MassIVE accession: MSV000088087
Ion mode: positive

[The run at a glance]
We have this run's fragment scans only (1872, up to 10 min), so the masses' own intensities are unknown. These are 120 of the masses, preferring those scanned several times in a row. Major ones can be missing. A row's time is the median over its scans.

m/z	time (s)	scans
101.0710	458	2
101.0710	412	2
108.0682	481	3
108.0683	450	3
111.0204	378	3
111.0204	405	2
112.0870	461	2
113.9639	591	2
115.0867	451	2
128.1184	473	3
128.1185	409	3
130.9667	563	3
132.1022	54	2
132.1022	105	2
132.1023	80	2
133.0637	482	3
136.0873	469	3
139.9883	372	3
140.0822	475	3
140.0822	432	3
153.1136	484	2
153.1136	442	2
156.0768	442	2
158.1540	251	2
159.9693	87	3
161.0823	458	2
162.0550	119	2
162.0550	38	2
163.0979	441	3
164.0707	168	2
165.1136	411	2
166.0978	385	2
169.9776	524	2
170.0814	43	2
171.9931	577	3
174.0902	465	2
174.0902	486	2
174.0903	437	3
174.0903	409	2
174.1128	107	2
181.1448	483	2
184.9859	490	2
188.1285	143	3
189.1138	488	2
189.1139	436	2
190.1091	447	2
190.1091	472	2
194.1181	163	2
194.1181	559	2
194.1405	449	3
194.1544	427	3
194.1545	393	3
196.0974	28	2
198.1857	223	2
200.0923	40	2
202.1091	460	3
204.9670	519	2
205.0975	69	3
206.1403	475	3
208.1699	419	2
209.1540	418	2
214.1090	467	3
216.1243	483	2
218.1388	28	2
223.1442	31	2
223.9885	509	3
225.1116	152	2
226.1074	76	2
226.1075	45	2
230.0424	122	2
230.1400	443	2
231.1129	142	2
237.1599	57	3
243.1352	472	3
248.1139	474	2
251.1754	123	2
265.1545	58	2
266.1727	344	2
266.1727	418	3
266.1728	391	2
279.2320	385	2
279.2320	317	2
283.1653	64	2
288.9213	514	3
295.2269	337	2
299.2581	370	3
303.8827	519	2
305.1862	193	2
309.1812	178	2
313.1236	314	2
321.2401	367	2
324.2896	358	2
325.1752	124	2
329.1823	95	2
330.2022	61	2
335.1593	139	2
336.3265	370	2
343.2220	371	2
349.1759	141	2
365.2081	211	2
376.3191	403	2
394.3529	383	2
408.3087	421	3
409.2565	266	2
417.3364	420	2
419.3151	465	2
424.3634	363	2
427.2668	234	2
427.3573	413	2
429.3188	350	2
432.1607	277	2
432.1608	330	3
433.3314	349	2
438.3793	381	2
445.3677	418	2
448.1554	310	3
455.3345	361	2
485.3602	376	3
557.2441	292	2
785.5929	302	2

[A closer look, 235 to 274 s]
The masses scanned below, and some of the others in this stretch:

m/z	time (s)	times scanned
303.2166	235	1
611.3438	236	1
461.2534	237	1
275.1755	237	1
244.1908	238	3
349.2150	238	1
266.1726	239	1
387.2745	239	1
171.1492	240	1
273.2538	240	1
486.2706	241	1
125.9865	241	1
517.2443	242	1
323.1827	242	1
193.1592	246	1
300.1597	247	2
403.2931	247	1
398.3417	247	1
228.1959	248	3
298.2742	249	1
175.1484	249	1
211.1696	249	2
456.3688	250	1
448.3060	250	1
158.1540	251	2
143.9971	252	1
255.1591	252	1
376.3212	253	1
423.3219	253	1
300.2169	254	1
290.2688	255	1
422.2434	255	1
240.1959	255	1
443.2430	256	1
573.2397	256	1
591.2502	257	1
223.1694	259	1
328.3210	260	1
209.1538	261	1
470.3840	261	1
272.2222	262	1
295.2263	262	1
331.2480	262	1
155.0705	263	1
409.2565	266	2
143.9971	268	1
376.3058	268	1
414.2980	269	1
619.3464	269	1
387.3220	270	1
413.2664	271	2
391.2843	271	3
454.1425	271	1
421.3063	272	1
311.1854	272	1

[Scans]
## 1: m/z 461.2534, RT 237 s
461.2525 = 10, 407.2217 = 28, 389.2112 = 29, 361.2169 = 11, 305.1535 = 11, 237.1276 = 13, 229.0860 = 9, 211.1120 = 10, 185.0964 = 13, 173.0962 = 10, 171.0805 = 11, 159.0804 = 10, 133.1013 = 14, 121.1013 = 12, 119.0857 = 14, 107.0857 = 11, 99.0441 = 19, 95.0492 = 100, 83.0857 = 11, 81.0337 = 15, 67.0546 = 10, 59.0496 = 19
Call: Ion formula C26H37O7+; adduct and structure open.
Annotated peaks: 59.0496 = C3H7O+; 67.0546 = C5H7+; 81.0337 = C5H5O+; 83.0857 = C6H11+; 95.0492 = C6H7O+; 99.0441 = C5H7O2+; 107.0857 = C8H11+; 119.0857 = C9H11+; 121.1013 = C9H13+; 133.1013 = C10H13+; 159.0804 = C11H11O+; 171.0805 = C12H11O+; 173.0962 = C12H13O+; 185.0964 = C13H13O+; 211.1120 = C15H15O+; 229.0860 = C14H13O3+; 237.1276 = C17H17O+; 361.2169 = C25H29O2+; 389.2112 = C26H29O3+; 407.2217 = C26H31O4+ (loss of 3 H2O); 461.2525 = C26H37O7+ (precursor)

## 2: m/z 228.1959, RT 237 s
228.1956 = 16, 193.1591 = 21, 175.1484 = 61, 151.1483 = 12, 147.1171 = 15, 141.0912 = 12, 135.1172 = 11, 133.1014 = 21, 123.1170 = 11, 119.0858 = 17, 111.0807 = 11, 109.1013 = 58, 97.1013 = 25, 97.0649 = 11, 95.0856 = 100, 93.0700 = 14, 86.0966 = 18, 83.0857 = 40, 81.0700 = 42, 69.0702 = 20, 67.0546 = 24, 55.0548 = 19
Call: Ion formula C13H26NO2+; adduct and structure open. Class: Fatty Acyls.
Annotated peaks: 55.0548 = C4H7+; 67.0546 = C5H7+; 69.0702 = C5H9+; 81.0700 = C6H9+; 83.0857 = C6H11+; 86.0966 = C5H12N+; 93.0700 = C7H9+; 95.0856 = C7H11+; 97.0649 = C6H9O+; 97.1013 = C7H13+; 109.1013 = C8H13+; 111.0807 = C7H11O+; 119.0858 = C9H11+; 123.1170 = C9H15+; 133.1014 = C10H13+; 135.1172 = C10H15+; 141.0912 = C8H13O2+ (loss of C5H13N); 147.1171 = C11H15+; 151.1483 = C11H19+ (loss of C2H7NO2); 175.1484 = C13H19+ (loss of 2 H2O + NH3); 193.1591 = C13H21O+ (loss of H2O + NH3); 228.1956 = C13H26NO2+ (precursor)

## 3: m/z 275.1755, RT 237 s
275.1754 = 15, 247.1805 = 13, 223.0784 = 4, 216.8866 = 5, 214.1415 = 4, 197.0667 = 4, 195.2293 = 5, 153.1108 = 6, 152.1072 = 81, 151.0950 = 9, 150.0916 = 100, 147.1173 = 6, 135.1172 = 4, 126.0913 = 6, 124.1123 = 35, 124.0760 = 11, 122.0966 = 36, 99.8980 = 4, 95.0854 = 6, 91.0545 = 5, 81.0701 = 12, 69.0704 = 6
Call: Ion formula C16H23N2O2+; adduct and structure open.
Annotated peaks: 69.0704 = C5H9+; 81.0701 = C6H9+; 91.0545 = C7H7+; 95.0854 = C7H11+; 122.0966 = C8H12N+; 124.0760 = C7H10NO+; 124.1123 = C8H14N+; 126.0913 = C7H12NO+; 135.1172 = C10H15+; 147.1173 = C11H15+; 150.0916 = C9H12NO+; 152.1072 = C9H14NO+; 247.1805 = C15H23N2O+ (loss of CO); 275.1754 = C16H23N2O2+ (precursor)

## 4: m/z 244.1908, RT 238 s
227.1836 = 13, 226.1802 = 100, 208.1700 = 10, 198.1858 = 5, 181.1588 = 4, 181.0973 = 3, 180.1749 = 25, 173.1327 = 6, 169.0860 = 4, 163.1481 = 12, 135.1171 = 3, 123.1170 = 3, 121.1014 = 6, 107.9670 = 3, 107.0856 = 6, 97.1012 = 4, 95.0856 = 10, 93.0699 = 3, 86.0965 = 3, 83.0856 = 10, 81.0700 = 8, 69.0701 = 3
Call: Ion C13H26NO3+, likely [M+H]+ of C13H25NO3; structure open. Class: Fatty Acyls.
Ranked candidates for C13H25NO3 [M+H]+: 13-amino-13-oxotridecanoic acid, NC(=O)CCCCCCCCCCCC(=O)O (in silico) 0.21; none of these 0.79
Annotated peaks: 81.0700 = C6H9+; 83.0856 = C6H11+; 95.0856 = C7H11+; 97.1012 = C7H13+; 107.0856 = C8H11+; 121.1014 = C9H13+; 163.1481 = C12H19+; 173.1327 = C13H17+; 180.1749 = C12H22N+ (loss of CH2O2 + H2O); 181.1588 = C12H21O+ (loss of CH5NO2); 198.1858 = C12H24NO+ (loss of CH2O2); 208.1700 = C13H22NO+ (loss of 2 H2O); 226.1802 = C13H24NO2+ (loss of H2O)

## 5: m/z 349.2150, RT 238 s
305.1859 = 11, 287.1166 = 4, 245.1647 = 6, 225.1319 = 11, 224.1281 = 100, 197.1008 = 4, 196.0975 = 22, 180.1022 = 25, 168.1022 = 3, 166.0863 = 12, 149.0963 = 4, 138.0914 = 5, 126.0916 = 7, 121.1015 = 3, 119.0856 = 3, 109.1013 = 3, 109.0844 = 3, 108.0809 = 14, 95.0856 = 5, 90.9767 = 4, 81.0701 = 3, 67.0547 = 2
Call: Low-mass fragments fit 138.0914 C8H12NO+, 126.0916 C7H12NO+, 108.0809 C7H10N+, 95.0856 C7H11+.

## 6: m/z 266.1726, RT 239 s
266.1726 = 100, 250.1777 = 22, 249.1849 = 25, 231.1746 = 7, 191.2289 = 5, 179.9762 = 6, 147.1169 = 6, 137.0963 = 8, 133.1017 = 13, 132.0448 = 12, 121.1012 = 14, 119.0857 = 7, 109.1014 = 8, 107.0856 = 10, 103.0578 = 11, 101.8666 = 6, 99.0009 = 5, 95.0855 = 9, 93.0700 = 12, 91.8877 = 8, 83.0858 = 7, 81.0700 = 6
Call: Ion formula C13H25NNaO3+; adduct and structure open. Another ion of the same compound would help confirm this.

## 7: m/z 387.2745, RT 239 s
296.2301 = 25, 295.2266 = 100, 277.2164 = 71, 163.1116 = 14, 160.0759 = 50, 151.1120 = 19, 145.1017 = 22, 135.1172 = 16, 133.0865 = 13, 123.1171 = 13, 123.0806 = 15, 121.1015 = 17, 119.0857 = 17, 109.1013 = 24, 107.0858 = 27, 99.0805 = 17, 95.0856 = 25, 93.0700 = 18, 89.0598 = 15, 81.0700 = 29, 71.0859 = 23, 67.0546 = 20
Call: Ion C21H39O6+, likely [M+H]+ of C21H38O6; structure open.
Annotated peaks: 67.0546 = C5H7+; 71.0859 = C5H11+; 81.0700 = C6H9+; 93.0700 = C7H9+; 95.0856 = C7H11+; 99.0805 = C6H11O+; 107.0858 = C8H11+; 109.1013 = C8H13+; 119.0857 = C9H11+; 121.1015 = C9H13+; 123.0806 = C8H11O+; 123.1171 = C9H15+; 135.1172 = C10H15+; 145.1017 = C11H13+; 151.1120 = C10H15O+; 163.1116 = C11H15O+; 277.2164 = C18H29O2+; 295.2266 = C18H31O3+ (loss of C3H8O3)

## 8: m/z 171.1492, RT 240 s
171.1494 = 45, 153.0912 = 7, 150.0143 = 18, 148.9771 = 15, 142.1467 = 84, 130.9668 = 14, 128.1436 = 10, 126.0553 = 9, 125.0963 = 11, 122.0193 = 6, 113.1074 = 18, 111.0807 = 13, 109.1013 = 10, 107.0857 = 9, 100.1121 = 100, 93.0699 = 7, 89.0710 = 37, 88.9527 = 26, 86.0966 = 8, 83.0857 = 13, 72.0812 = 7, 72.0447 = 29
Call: Ion C9H19N2O+, likely [M+H]+ of C9H18N2O; structure open.
Annotated peaks: 72.0447 = C3H6NO+ (loss of C6H13N); 72.0812 = C4H10N+ (loss of C5H9NO); 83.0857 = C6H11+ (loss of C3H8N2O); 86.0966 = C5H12N+ (loss of C4H7NO); 89.0710 = C3H9N2O+ (loss of C6H10); 93.0699 = C7H9+; 100.1121 = C6H14N+ (loss of C3H5NO); 107.0857 = C8H11+; 109.1013 = C8H13+ (loss of CH6N2O); 111.0807 = C7H11O+ (loss of C2H8N2); 113.1074 = C6H13N2+ (loss of C3H6O); 125.0963 = C8H13O+ (loss of CH6N2); 128.1436 = C8H18N+ (loss of HNCO); 171.1494 = C9H19N2O+ (precursor)

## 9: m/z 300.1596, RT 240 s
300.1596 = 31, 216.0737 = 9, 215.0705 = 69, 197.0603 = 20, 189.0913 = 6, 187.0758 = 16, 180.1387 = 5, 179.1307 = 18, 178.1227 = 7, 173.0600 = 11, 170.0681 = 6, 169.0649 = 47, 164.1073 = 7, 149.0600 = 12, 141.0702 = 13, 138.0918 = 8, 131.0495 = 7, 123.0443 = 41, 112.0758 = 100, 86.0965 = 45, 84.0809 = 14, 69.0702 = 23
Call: [M+H]+ of C18H21NO3; best candidate, uncertain: O=C(C=CC=CC=Cc1ccc(O)c(O)c1)N1CCCCC1.
Ranked candidates for C18H21NO3 [M+H]+: O=C(C=CC=CC=Cc1ccc(O)c(O)c1)N1CCCCC1 0.55; none of these 0.45
Annotated peaks: 69.0702 = C5H9+; 84.0809 = C5H10N+; 86.0965 = C5H12N+; 112.0758 = C6H10NO+; 123.0443 = C7H7O2+; 131.0495 = C9H7O+; 138.0918 = C8H12NO+; 141.0702 = C11H9+; 149.0600 = C9H9O2+; 164.1073 = C10H14NO+; 169.0649 = C12H9O+; 173.0600 = C11H9O2+; 178.1227 = C11H16NO+; 179.1307 = C11H17NO+•; 180.1387 = C11H18NO+; 187.0758 = C12H11O2+; 189.0913 = C12H13O2+; 197.0603 = C13H9O2+; 215.0705 = C13H11O3+ (loss of C5H11N); 300.1596 = C18H22NO3+ (precursor)

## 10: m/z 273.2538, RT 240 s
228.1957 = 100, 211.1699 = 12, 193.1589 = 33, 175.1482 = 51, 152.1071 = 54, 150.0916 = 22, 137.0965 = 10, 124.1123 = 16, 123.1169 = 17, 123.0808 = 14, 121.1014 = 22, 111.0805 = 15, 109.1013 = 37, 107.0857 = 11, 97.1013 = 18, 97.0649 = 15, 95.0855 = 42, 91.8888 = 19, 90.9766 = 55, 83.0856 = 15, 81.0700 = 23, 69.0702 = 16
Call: Neutral losses: C2H7N to 228.1957. Low-mass fragments fit 123.1169 C9H15+, 109.1013 C8H13+, 97.1013 C7H13+, 95.0855 C7H11+, 83.0856 C6H11+, 81.0700 C6H9+, 69.0702 C5H9+.

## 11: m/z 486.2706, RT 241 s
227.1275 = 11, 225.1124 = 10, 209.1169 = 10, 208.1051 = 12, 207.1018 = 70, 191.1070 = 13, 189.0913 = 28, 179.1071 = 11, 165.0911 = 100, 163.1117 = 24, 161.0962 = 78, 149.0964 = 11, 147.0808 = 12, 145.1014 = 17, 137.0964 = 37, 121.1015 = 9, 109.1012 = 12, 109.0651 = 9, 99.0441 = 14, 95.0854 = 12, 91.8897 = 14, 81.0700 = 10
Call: Ion C24H40NO9+, likely [M+NH4]+ of C24H36O9; structure open.
Annotated peaks: 81.0700 = C6H9+; 95.0854 = C7H11+; 99.0441 = C5H7O2+; 109.0651 = C7H9O+; 109.1012 = C8H13+; 121.1015 = C9H13+; 137.0964 = C9H13O+; 145.1014 = C11H13+; 147.0808 = C10H11O+; 149.0964 = C10H13O+; 161.0962 = C11H13O+; 163.1117 = C11H15O+; 165.0911 = C10H13O2+; 179.1071 = C11H15O2+; 189.0913 = C12H13O2+; 191.1070 = C12H15O2+; 207.1018 = C12H15O3+; 209.1169 = C12H17O3+; 225.1124 = C12H17O4+; 227.1275 = C12H19O4+

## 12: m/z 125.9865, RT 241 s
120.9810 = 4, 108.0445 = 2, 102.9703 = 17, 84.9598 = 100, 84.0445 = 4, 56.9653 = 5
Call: Probably not a sample metabolite as such: calcium adduct ion, CaC3H4NO2+.

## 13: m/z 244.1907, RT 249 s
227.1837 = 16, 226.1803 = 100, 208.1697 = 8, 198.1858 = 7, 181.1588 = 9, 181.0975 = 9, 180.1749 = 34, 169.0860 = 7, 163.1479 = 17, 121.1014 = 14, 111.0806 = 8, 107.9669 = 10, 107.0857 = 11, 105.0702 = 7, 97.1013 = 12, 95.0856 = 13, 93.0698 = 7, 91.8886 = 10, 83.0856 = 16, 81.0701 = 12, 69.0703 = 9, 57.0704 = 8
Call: Ion C13H26NO3+, likely [M+H]+ of C13H25NO3; structure open. Class: Fatty Acyls.
Ranked candidates for C13H25NO3 [M+H]+: 13-amino-13-oxotridecanoic acid, NC(=O)CCCCCCCCCCCC(=O)O (in silico) 0.21; none of these 0.79
Annotated peaks: 57.0704 = C4H9+; 69.0703 = C5H9+; 81.0701 = C6H9+; 83.0856 = C6H11+; 93.0698 = C7H9+; 95.0856 = C7H11+; 97.1013 = C7H13+; 105.0702 = C8H9+; 107.0857 = C8H11+; 111.0806 = C7H11O+; 121.1014 = C9H13+; 163.1479 = C12H19+; 180.1749 = C12H22N+ (loss of CH2O2 + H2O); 181.1588 = C12H21O+ (loss of CH5NO2); 198.1858 = C12H24NO+ (loss of CH2O2); 208.1697 = C13H22NO+ (loss of 2 H2O); 226.1803 = C13H24NO2+ (loss of H2O)

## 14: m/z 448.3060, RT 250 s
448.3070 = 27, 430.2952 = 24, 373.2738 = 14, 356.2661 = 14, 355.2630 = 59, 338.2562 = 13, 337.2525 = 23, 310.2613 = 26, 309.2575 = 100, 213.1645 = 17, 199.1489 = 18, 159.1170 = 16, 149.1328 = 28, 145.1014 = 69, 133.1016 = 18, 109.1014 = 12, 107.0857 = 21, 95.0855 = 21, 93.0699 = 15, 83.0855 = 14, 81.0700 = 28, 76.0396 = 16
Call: Ion formula C26H42NO5+; adduct and structure open. Class: Steroids and steroid derivatives.
Annotated peaks: 76.0396 = C2H6NO2+; 81.0700 = C6H9+; 83.0855 = C6H11+; 93.0699 = C7H9+; 95.0855 = C7H11+; 107.0857 = C8H11+; 109.1014 = C8H13+; 133.1016 = C10H13+; 145.1014 = C11H13+; 149.1328 = C11H17+; 159.1170 = C12H15+; 199.1489 = C15H19+; 213.1645 = C16H21+; 309.2575 = C23H33+; 337.2525 = C24H33O+; 355.2630 = C24H35O2+ (loss of C2H7NO3); 373.2738 = C24H37O3+ (loss of C2H5NO2); 430.2952 = C26H40NO4+ (loss of H2O); 448.3070 = C26H42NO5+ (precursor)

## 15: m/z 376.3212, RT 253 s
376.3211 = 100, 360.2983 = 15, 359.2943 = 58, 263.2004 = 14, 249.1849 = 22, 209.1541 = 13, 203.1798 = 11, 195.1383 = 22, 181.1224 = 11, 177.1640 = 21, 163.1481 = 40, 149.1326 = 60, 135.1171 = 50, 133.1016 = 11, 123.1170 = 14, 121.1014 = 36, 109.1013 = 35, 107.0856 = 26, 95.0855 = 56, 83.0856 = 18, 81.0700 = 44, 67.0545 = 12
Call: Ion formula C24H42NO2+; adduct and structure open. Class: Steroids and steroid derivatives.
Annotated peaks: 67.0545 = C5H7+; 81.0700 = C6H9+; 83.0856 = C6H11+; 95.0855 = C7H11+; 107.0856 = C8H11+; 109.1013 = C8H13+; 121.1014 = C9H13+; 123.1170 = C9H15+; 133.1016 = C10H13+; 135.1171 = C10H15+; 149.1326 = C11H17+; 163.1481 = C12H19+; 177.1640 = C13H21+; 181.1224 = C11H17O2+; 195.1383 = C12H19O2+; 203.1798 = C15H23+; 209.1541 = C13H21O2+; 249.1849 = C16H25O2+; 263.2004 = C17H27O2+; 359.2943 = C24H39O2+ (loss of NH3); 376.3211 = C24H42NO2+ (precursor)

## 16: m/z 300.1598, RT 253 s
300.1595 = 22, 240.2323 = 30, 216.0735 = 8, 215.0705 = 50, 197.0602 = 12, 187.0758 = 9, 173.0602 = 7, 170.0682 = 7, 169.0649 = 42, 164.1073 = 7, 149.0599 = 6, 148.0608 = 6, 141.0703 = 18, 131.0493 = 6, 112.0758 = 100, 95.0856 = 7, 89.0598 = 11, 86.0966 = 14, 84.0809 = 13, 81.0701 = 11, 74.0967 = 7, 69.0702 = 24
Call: Ion C18H22NO3+, likely [M+H]+ of C18H21NO3; structure open.
Ranked candidates for C18H21NO3 [M+H]+: O=C(C=CC=CC=Cc1ccc(O)c(O)c1)N1CCCCC1 0.45; O=C(CC=CC=Cc1ccc2c(c1)OCO2)N1CCCCC1 0.09; none of these 0.46
Annotated peaks: 69.0702 = C5H9+; 74.0967 = C4H12N+; 81.0701 = C6H9+; 84.0809 = C5H10N+; 86.0966 = C5H12N+; 95.0856 = C7H11+; 112.0758 = C6H10NO+; 131.0493 = C9H7O+; 141.0703 = C11H9+; 149.0599 = C9H9O2+; 164.1073 = C10H14NO+; 169.0649 = C12H9O+; 173.0602 = C11H9O2+; 187.0758 = C12H11O2+; 197.0602 = C13H9O2+; 215.0705 = C13H11O3+ (loss of C5H11N); 300.1595 = C18H22NO3+ (precursor)

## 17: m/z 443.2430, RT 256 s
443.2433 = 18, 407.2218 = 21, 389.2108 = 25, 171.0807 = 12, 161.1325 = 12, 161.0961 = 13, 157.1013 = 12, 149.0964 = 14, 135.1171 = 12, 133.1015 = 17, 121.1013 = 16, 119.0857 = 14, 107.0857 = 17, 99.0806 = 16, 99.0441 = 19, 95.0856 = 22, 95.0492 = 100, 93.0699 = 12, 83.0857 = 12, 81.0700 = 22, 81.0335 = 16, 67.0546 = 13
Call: Ion formula C26H35O6+; adduct and structure open.
Annotated peaks: 67.0546 = C5H7+; 81.0335 = C5H5O+; 81.0700 = C6H9+; 83.0857 = C6H11+; 93.0699 = C7H9+; 95.0492 = C6H7O+; 95.0856 = C7H11+; 99.0441 = C5H7O2+; 99.0806 = C6H11O+; 107.0857 = C8H11+; 119.0857 = C9H11+; 121.1013 = C9H13+; 133.1015 = C10H13+; 135.1171 = C10H15+; 149.0964 = C10H13O+; 157.1013 = C12H13+; 161.0961 = C11H13O+; 161.1325 = C12H17+; 171.0807 = C12H11O+; 389.2108 = C26H29O3+ (loss of 3 H2O); 407.2218 = C26H31O4+ (loss of 2 H2O); 443.2433 = C26H35O6+ (precursor)

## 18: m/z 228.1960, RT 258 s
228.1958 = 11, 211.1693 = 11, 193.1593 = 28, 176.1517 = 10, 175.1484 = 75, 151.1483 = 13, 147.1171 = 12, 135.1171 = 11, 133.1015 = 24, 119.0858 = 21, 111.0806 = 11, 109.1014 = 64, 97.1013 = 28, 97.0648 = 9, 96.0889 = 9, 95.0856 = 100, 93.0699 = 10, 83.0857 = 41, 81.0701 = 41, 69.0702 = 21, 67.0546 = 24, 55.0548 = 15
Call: Ion formula C13H26NO2+; adduct and structure open. Class: Fatty Acyls.
Annotated peaks: 55.0548 = C4H7+; 67.0546 = C5H7+; 69.0702 = C5H9+; 81.0701 = C6H9+; 83.0857 = C6H11+; 93.0699 = C7H9+; 95.0856 = C7H11+; 97.0648 = C6H9O+; 97.1013 = C7H13+; 109.1014 = C8H13+; 111.0806 = C7H11O+; 119.0858 = C9H11+; 133.1015 = C10H13+; 135.1171 = C10H15+; 147.1171 = C11H15+; 151.1483 = C11H19+ (loss of C2H7NO2); 175.1484 = C13H19+ (loss of 2 H2O + NH3); 193.1593 = C13H21O+ (loss of H2O + NH3); 211.1693 = C13H23O2+ (loss of NH3); 228.1958 = C13H26NO2+ (precursor)

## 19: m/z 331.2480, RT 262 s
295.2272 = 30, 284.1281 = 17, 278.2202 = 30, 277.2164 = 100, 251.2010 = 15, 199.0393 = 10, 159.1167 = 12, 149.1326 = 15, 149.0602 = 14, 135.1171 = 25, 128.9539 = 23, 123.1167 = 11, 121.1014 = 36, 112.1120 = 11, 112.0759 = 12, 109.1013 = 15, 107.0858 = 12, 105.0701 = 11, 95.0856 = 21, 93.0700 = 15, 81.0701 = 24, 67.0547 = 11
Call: Ion C18H35O5+, likely [M+H]+ of C18H34O5; structure open.
Annotated peaks: 67.0547 = C5H7+; 81.0701 = C6H9+; 93.0700 = C7H9+; 95.0856 = C7H11+; 105.0701 = C8H9+; 107.0858 = C8H11+; 109.1013 = C8H13+; 121.1014 = C9H13+; 123.1167 = C9H15+; 135.1171 = C10H15+; 149.0602 = C9H9O2+; 149.1326 = C11H17+; 159.1167 = C12H15+; 251.2010 = C16H27O2+; 277.2164 = C18H29O2+ (loss of 3 H2O); 295.2272 = C18H31O3+ (loss of 2 H2O)

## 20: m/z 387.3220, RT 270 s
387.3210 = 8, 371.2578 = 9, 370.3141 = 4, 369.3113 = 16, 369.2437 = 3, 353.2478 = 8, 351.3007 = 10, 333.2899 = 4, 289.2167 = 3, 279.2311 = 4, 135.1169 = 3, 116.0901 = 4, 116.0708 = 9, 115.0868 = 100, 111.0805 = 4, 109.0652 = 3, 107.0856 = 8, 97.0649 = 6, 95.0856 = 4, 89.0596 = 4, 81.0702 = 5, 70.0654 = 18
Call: Ion formula C21H43N2O4+; adduct and structure open. Class: Carboxylic acids and derivatives.
Annotated peaks: 70.0654 = C4H8N+; 81.0702 = C6H9+; 95.0856 = C7H11+; 97.0649 = C6H9O+; 107.0856 = C8H11+; 111.0805 = C7H11O+; 115.0868 = C5H11N2O+; 116.0708 = C5H10NO2+; 351.3007 = C21H39N2O2+ (loss of 2 H2O); 369.3113 = C21H41N2O3+ (loss of H2O); 387.3210 = C21H43N2O4+ (precursor)

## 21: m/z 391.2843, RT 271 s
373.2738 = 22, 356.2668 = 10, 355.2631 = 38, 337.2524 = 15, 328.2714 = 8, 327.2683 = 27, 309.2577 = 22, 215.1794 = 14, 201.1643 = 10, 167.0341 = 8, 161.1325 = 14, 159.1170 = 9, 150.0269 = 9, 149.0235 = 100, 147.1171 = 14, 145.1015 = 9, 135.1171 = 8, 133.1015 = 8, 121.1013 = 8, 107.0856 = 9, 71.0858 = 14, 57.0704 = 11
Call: Ion formula C24H39O4+; adduct and structure open. Class: Steroids and steroid derivatives.
Annotated peaks: 57.0704 = C4H9+; 71.0858 = C5H11+; 107.0856 = C8H11+; 121.1013 = C9H13+; 133.1015 = C10H13+; 135.1171 = C10H15+; 145.1015 = C11H13+; 147.1171 = C11H15+; 149.0235 = C8H5O3+; 159.1170 = C12H15+; 161.1325 = C12H17+; 167.0341 = C8H7O4+; 201.1643 = C15H21+; 215.1794 = C16H23+; 309.2577 = C23H33+; 327.2683 = C23H35O+ (loss of CH2O2 + H2O); 337.2524 = C24H33O+ (loss of 3 H2O); 355.2631 = C24H35O2+ (loss of 2 H2O); 373.2738 = C24H37O3+ (loss of H2O)

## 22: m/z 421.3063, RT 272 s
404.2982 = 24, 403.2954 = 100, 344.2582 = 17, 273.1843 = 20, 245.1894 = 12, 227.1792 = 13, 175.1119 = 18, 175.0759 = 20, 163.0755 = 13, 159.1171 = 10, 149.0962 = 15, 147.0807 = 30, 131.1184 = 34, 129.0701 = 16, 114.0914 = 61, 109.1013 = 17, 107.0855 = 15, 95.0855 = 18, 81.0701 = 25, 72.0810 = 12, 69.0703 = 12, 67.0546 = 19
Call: Ion C24H41N2O4+, likely [M+H]+ of C24H40N2O4; structure open.
Annotated peaks: 67.0546 = C5H7+; 69.0703 = C5H9+; 72.0810 = C4H10N+; 81.0701 = C6H9+; 95.0855 = C7H11+; 107.0855 = C8H11+; 109.1013 = C8H13+; 114.0914 = C6H12NO+; 129.0701 = C10H9+; 131.1184 = C6H15N2O+; 147.0807 = C10H11O+; 149.0962 = C10H13O+; 159.1171 = C12H15+; 163.0755 = C10H11O2+; 175.0759 = C11H11O2+; 175.1119 = C12H15O+; 227.1792 = C17H23+; 245.1894 = C17H25O+; 273.1843 = C18H25O2+; 344.2582 = C22H34NO2+ (loss of C2H7NO2); 403.2954 = C24H39N2O3+ (loss of H2O)

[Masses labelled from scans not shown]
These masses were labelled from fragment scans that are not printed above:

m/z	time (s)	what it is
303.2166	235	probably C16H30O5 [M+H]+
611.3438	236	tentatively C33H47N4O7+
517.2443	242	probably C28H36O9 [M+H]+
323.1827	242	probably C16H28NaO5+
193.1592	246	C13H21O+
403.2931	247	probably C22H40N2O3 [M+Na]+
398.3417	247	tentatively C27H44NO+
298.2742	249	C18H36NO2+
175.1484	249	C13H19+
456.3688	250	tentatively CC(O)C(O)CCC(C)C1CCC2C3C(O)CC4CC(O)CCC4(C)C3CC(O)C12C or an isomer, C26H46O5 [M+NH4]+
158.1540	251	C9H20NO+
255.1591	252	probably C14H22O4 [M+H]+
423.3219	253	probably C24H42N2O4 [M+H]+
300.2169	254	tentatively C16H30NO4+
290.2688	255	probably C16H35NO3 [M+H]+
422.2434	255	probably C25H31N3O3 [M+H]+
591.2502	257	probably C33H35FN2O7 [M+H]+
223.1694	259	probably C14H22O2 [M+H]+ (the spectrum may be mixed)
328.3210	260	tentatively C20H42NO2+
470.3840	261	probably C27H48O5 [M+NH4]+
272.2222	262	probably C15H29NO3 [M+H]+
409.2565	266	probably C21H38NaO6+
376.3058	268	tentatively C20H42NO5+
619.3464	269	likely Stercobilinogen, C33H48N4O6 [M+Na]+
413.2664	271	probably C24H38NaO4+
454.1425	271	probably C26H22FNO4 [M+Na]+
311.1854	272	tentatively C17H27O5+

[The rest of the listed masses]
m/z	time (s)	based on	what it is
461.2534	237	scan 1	C26H37O7+
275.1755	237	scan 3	C16H23N2O2+
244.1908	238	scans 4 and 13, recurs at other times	probably C13H25NO3 [M+H]+ (perhaps background, or a peak's tail)
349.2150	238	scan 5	not assigned
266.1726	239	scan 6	probably C13H25NNaO3+
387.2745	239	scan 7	probably C21H38O6 [M+H]+
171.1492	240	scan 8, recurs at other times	probably C9H18N2O [M+H]+ (perhaps background, or a peak's tail)
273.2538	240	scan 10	not assigned
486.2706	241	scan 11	probably C24H36O9 [M+NH4]+
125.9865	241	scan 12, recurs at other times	probably a calcium adduct ion (perhaps background, or a peak's tail)
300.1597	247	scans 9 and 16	tentatively O=C(C=CC=CC=Cc1ccc(O)c(O)c1)N1CCCCC1, C18H21NO3 [M+H]+
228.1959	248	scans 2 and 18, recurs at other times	C13H26NO2+ (perhaps background, or a peak's tail)
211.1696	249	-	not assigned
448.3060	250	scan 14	C26H42NO5+
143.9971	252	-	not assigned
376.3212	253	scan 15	C24H42NO2+
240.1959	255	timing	probably [M+NH4]+ of the molecule that gives 223.1694 (C14H22O2)
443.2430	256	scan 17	C26H35O6+
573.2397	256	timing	probably [M+H-H2O]+ of the molecule that gives 591.2502 (C33H35FN2O7)
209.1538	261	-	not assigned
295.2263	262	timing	probably [M+H-2H2O]+ of the molecule that gives 331.2480 (C18H34O5)
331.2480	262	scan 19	probably C18H34O5 [M+H]+
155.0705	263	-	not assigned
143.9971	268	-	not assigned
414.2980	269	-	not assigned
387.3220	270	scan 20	C21H43N2O4+
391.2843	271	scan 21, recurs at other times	C24H39O4+ (perhaps background, or a peak's tail)
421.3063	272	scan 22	probably C24H40N2O4 [M+H]+

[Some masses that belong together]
- At 257 s, 2 masses probably come from one molecule, C33H35FN2O7: 591.2502 [M+H]+ and 573.2397 [M+H-H2O]+.
- At 259 s, 2 masses probably come from one molecule, C14H22O2: 223.1694 [M+H]+ and 240.1959 [M+NH4]+.
- At 262 s, 2 masses probably come from one molecule, C18H34O5: 331.2480 [M+H]+ and 295.2263 [M+H-2H2O]+.